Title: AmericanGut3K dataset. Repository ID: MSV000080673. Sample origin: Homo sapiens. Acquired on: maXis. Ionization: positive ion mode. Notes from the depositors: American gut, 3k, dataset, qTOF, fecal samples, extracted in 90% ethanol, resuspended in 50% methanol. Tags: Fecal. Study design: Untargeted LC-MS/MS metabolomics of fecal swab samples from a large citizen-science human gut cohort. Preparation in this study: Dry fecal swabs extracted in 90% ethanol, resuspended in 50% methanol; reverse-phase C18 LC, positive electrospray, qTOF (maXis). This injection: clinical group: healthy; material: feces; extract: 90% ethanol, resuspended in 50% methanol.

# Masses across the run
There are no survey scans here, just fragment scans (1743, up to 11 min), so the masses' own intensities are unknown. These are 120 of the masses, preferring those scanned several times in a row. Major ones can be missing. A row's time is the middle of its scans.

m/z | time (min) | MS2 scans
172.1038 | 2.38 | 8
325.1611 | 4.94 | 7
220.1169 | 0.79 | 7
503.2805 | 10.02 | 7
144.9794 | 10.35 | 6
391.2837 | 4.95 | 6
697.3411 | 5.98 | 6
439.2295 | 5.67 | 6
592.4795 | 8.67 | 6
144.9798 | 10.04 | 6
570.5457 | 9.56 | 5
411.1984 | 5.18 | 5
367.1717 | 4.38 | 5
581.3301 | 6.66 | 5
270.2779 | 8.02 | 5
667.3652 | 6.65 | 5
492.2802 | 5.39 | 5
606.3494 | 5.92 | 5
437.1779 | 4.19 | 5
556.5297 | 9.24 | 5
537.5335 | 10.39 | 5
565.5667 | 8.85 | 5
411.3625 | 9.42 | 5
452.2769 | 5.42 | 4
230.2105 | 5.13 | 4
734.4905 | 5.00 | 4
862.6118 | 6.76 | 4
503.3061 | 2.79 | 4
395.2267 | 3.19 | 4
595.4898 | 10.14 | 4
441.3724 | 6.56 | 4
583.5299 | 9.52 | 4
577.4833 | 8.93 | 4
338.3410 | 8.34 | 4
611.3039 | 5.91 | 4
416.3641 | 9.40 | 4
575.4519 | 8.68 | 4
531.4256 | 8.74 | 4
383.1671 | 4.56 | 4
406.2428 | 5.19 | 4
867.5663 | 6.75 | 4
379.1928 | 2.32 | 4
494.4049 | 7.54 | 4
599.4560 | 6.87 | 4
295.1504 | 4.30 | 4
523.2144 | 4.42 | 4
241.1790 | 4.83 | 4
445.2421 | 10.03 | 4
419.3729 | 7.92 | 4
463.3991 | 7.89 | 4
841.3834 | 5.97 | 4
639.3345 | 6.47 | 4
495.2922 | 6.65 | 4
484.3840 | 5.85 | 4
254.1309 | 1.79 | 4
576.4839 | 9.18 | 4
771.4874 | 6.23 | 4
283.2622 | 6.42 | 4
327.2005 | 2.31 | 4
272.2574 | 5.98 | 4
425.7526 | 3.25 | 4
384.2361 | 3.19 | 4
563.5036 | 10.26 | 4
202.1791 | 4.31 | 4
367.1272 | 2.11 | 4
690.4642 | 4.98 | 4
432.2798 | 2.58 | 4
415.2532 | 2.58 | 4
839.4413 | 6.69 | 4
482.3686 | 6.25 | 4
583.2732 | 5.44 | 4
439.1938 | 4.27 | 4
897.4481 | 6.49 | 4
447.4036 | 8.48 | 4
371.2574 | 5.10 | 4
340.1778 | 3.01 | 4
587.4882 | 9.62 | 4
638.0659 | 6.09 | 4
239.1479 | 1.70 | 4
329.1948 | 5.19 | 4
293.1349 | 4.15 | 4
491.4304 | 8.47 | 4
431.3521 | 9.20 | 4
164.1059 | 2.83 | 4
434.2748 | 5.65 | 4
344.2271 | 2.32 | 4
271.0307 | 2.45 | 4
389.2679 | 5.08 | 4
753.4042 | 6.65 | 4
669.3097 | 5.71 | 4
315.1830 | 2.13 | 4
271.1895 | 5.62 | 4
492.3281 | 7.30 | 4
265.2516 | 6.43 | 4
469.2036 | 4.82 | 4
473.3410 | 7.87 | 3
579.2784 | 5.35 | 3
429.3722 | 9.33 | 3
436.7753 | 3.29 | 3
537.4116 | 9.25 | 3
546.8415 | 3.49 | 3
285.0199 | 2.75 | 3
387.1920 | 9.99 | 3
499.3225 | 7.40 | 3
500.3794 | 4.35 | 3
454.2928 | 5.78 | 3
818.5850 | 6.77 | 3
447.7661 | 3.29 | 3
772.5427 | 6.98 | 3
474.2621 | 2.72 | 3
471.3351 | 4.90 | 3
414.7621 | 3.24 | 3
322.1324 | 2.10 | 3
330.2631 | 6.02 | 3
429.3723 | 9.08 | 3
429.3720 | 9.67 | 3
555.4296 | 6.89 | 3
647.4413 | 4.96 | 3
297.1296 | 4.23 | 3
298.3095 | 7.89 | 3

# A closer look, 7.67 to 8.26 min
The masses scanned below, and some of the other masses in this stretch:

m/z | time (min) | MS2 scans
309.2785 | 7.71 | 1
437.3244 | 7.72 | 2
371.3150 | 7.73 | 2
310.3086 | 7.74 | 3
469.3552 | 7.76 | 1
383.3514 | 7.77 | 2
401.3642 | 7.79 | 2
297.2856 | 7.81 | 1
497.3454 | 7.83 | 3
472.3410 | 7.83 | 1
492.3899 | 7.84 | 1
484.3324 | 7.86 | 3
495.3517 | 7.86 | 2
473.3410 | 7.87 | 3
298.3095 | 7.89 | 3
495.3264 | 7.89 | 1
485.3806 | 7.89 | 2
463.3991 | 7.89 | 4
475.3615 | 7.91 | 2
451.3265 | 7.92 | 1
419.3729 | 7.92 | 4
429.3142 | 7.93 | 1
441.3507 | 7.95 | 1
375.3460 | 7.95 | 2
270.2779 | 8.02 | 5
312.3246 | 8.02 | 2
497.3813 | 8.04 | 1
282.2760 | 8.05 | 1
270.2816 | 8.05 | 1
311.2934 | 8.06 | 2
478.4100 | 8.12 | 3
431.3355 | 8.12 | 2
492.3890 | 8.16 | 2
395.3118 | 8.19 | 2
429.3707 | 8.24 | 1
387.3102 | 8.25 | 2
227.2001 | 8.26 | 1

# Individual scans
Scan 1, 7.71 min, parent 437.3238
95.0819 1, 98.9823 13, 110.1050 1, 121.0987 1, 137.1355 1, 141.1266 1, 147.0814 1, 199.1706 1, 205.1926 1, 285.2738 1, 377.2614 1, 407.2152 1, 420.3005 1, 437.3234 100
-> Best ion formula, uncertain: C24H46NaO5+. This ion alone may not settle the call.

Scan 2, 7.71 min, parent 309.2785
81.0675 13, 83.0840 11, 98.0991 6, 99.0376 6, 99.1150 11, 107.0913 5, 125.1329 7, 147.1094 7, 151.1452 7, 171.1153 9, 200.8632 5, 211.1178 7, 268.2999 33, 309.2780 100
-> C20H37O2+; most likely C20H36O2 as [M+H]+. No structure assigned.

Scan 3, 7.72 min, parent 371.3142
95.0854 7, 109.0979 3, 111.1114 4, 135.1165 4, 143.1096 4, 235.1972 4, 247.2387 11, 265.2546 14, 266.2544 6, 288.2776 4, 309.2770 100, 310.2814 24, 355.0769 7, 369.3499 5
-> Best ion formula, uncertain: C22H43O4+.
Annotated peaks: 95.0854: C7H11+; 309.2770: C20H37O2+ (C2H6O2 lost)

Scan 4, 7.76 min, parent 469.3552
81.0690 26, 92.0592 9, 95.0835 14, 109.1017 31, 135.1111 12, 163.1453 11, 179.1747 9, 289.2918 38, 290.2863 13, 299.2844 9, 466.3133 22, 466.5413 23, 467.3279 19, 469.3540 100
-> Best ion formula, uncertain: C27H49O6+. This scan alone may not settle the call.

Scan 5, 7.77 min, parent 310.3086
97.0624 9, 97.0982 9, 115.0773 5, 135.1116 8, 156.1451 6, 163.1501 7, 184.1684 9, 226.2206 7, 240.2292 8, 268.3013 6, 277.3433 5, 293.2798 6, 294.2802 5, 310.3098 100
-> Composition C20H40NO+; not identified further. This scan alone may not settle the call.

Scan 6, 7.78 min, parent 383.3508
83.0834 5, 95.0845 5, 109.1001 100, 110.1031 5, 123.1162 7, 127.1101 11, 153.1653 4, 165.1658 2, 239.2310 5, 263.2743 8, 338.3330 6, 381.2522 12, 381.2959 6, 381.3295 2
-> C24H47O3+; most likely C24H46O3 as [M+H]+. No structure assigned.
Annotated peaks: 95.0845: C7H11+; 109.1001: C8H13+; 123.1162: C9H15+; 263.2743: C19H35+ (C5H12O3 lost)

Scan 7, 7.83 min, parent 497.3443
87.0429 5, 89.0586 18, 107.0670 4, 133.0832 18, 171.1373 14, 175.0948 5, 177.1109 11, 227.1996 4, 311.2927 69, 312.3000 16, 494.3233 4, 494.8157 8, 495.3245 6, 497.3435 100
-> Best ion formula, uncertain: C26H50NaO7+.
Annotated peaks: 87.0429: C4H7O2+; 171.1373: C10H19O2+; 227.1996: C14H27O2+; 311.2927: C20H39O2+ (C6H11NaO5 lost); 497.3435: precursor

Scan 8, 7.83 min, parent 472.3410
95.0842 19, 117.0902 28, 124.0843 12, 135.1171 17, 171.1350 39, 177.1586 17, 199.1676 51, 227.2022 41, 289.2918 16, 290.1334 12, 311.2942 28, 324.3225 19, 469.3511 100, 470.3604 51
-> Best ion formula, uncertain: C29H46NO4+. This spectrum alone may not be enough to confirm it.

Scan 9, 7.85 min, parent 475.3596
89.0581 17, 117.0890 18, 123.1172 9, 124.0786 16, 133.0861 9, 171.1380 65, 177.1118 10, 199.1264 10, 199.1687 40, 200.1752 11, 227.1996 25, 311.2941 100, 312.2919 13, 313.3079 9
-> Best ion formula, uncertain: C26H51O7+. This scan alone may not settle the call.
Annotated peaks: 123.1172: C9H15+; 171.1380: C10H19O2+; 199.1687: C12H23O2+; 227.1996: C14H27O2+; 311.2941: C20H39O2+ (C6H12O5 lost); 313.3079: C20H41O2+ (C6H10O5 lost)

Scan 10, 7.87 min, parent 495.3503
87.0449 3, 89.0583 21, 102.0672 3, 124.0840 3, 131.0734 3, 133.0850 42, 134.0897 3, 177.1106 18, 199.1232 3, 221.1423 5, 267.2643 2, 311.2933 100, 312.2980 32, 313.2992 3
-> Best ion formula, uncertain: C32H47O4+. This scan alone may not settle the call.
Annotated peaks: 311.2933: C20H39O2+ (C12H8O2 lost)

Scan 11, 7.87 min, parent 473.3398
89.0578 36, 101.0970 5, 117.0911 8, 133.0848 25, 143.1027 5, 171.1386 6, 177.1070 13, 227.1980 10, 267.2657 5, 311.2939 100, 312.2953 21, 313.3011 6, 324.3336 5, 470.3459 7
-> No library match. No formula scored well. Low-mass fragments fit 171.1386 C10H19O2+, 117.0911 C6H13O2+.

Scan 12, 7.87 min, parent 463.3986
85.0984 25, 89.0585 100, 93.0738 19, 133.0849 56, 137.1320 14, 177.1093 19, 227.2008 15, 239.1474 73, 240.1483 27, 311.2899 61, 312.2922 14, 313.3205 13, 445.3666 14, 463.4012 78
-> C26H55O6+; most likely C26H54O6 as [M+H]+. No structure assigned.

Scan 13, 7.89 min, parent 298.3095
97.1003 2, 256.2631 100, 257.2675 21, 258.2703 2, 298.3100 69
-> C19H40NO+; most likely C19H39NO as [M+H]+. No structure assigned.
Annotated peaks: 256.2631: C16H34NO+ (C3H6 lost); 298.3100: precursor

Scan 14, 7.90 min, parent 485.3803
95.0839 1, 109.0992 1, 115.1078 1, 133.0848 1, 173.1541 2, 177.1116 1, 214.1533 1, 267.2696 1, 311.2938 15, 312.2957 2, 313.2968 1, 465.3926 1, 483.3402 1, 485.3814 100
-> Appears at about the same time as scan 12, and together they fit one molecule, C26H54O6, as [M+H]+ there and [M+Na]+ here. Without that clue: Best ion formula, uncertain: C28H53O6+. This scan alone may not settle the call.
Annotated peaks: 173.1541: C10H21O2+; 311.2938: C20H39O2+ (C8H14O4 lost); 485.3814: precursor
Candidates for C28H52O6 [M+H]+, with the chance of each: C=C(C)C(=O)OCCOCCOCCOC(=O)CCCCCCCCCCCCCCCCC: 0.17; something else: 0.83

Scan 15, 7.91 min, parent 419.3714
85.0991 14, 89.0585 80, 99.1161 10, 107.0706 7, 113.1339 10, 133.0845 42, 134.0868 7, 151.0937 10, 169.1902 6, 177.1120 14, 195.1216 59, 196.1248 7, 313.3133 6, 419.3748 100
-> Tentatively 2-[2-[2-(2-hexadecoxyethoxy)ethoxy]ethoxy]ethanol, CCCCCCCCCCCCCCCCOCCOCCOCCOCCO or a related isomer (C24H50O5, [M+H]+). This scan alone may not settle the call.
Annotated peaks: 99.1161: C7H15+; 107.0706: C4H11O3+; 195.1216: C8H19O5+; 419.3748: precursor

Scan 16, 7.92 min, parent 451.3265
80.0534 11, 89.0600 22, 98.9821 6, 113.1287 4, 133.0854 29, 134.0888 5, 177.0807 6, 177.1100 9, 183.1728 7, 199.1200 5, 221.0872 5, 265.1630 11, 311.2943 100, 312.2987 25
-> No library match. Formula candidates: C23H47O8+, score 0.49. Low-mass fragments fit 89.0600 C4H9O2+.

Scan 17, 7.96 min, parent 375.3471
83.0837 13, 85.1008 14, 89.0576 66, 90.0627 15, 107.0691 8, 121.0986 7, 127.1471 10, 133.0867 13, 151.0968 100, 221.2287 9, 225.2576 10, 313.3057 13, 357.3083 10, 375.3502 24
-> Composition C22H47O4+; not identified further. This scan alone may not settle the call.

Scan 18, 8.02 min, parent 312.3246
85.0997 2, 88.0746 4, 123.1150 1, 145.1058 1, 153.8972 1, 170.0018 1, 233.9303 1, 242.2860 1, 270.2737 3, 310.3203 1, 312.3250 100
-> Composition C20H42NO+; not identified further. This scan alone may not settle the call.

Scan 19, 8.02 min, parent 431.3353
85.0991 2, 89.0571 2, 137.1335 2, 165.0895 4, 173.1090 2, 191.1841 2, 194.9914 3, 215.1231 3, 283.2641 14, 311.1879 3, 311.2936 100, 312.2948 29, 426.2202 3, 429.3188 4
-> Tentatively 2-[2-(2-octadecanoyloxyethoxy)ethoxy]acetic acid, CCCCCCCCCCCCCCCCCC(=O)OCCOCCOCC(=O)O or a related isomer (C24H46O6, [M+H]+).
Annotated peaks: 283.2641: C18H35O2+ (C6H12O4 lost); 311.2936: C20H39O2+ (C4H8O4 lost)

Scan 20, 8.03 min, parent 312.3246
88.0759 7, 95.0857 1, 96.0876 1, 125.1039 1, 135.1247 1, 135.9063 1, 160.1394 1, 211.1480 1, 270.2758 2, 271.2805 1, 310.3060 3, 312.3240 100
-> Composition C20H42NO+; not identified further. This scan alone may not settle the call.

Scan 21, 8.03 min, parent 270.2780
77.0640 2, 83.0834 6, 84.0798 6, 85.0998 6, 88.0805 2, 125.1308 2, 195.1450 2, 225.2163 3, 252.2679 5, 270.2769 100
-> Composition C17H36NO+; not identified further.

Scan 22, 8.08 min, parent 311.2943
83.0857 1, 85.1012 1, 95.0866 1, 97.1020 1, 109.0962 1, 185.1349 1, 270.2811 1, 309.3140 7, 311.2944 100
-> Composition C20H39O2+; not identified further. This scan alone may not settle the call.

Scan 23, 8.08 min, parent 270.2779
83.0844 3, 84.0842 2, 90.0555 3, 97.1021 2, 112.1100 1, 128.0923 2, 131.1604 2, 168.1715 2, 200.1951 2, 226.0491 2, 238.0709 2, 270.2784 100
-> Composition C17H36NO+; not identified further. This scan alone may not settle the call.

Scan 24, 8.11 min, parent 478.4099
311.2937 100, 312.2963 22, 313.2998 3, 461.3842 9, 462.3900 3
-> Composition C26H56NO6+; not identified further. Much of the strong signal is not assigned to this ion.

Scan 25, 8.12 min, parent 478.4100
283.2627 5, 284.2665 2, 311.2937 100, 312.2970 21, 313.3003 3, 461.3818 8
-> Composition C26H56NO6+; not identified further. Much of the strong signal is not assigned to this ion.

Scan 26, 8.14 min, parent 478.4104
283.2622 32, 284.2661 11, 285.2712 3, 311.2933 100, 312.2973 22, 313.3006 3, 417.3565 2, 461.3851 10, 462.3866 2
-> Composition C26H56NO6+; not identified further. Much of the strong signal is not assigned to this ion.

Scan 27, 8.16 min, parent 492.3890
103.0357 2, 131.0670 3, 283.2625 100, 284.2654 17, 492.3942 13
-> [M+NH4]+ of C26H50O7; probably 2-[2-[2-(2-octadecanoyloxyethoxy)ethoxy]ethoxy]acetic acid, CCCCCCCCCCCCCCCCCC(=O)OCCOCCOCCOCC(=O)O or a near isomer. This scan alone may not settle the call.
Annotated peaks: 283.2625: C18H35O2+; 492.3942: precursor

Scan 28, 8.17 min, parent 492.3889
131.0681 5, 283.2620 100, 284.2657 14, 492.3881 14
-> [M+NH4]+ of C26H50O7; probably 2-[2-[2-(2-octadecanoyloxyethoxy)ethoxy]ethoxy]acetic acid, CCCCCCCCCCCCCCCCCC(=O)OCCOCCOCCOCC(=O)O or a near isomer. This scan alone may not settle the call.
Annotated peaks: 283.2620: C18H35O2+; 492.3881: precursor

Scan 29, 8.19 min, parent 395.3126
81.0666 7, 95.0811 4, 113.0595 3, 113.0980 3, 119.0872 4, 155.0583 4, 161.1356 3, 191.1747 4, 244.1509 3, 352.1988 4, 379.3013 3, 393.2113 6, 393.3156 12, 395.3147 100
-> Best ion formula, uncertain: C24H43O4+. This scan alone may not settle the call.

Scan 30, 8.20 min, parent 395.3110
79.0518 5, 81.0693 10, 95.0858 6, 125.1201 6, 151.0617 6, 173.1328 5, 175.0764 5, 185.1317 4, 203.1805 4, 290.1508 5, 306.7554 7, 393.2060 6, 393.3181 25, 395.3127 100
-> Best ion formula, uncertain: C22H44NaO4+. This ion alone may not settle the call.

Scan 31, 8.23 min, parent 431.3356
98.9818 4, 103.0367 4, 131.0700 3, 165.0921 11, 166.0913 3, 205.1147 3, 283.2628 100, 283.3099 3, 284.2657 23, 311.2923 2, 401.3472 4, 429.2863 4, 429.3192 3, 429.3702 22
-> Best ion formula, uncertain: C24H47O6+. This scan alone may not settle the call.
Annotated peaks: 283.2628: C18H35O2+ (C6H12O4 lost)

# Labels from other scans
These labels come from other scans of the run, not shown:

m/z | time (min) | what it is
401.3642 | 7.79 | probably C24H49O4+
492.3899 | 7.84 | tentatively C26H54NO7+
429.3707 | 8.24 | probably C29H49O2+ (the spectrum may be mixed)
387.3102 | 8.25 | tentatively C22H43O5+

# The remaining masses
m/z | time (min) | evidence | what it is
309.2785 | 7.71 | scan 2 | probably C20H36O2 [M+H]+
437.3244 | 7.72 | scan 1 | tentatively C24H46NaO5+
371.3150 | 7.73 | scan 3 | tentatively C22H43O4+
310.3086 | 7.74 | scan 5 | probably C20H40NO+
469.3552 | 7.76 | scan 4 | tentatively C27H49O6+
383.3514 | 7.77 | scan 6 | probably C24H46O3 [M+H]+
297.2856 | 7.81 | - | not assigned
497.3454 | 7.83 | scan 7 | tentatively C26H50NaO7+
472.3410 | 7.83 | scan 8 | tentatively C29H46NO4+
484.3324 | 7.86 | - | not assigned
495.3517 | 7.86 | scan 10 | tentatively C32H47O4+
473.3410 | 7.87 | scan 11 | not assigned
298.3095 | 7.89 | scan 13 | probably C19H39NO [M+H]+
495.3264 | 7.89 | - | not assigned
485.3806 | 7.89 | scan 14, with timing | tentatively C28H53O6+, though it may just be [M+Na]+ of the molecule that gives 463.3991 (C26H54O6)
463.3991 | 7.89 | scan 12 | probably C26H54O6 [M+H]+
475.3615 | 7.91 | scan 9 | tentatively C26H51O7+
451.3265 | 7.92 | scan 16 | not assigned
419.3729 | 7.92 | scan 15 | tentatively 2-[2-[2-(2-hexadecoxyethoxy)ethoxy]ethoxy]ethanol or an isomer, C24H50O5 [M+H]+, usually a lab contaminant
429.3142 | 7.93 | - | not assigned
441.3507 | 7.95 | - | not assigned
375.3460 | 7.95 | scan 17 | probably C22H47O4+
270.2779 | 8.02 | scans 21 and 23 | probably C17H36NO+
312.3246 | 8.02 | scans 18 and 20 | probably C20H42NO+
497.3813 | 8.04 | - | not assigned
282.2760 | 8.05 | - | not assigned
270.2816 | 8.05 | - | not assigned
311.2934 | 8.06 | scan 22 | probably C20H39O2+
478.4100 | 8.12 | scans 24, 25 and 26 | probably C26H56NO6+ (the spectrum may be mixed)
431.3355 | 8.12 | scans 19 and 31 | tentatively 2-[2-(2-octadecanoyloxyethoxy)ethoxy]acetic acid or an isomer, C24H46O6 [M+H]+, usually a lab contaminant
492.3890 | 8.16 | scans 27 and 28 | likely 2-[2-[2-(2-octadecanoyloxyethoxy)ethoxy]ethoxy]acetic acid or an isomer, C26H50O7 [M+NH4]+, usually a lab contaminant
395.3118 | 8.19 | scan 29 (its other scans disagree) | tentatively C24H43O4+
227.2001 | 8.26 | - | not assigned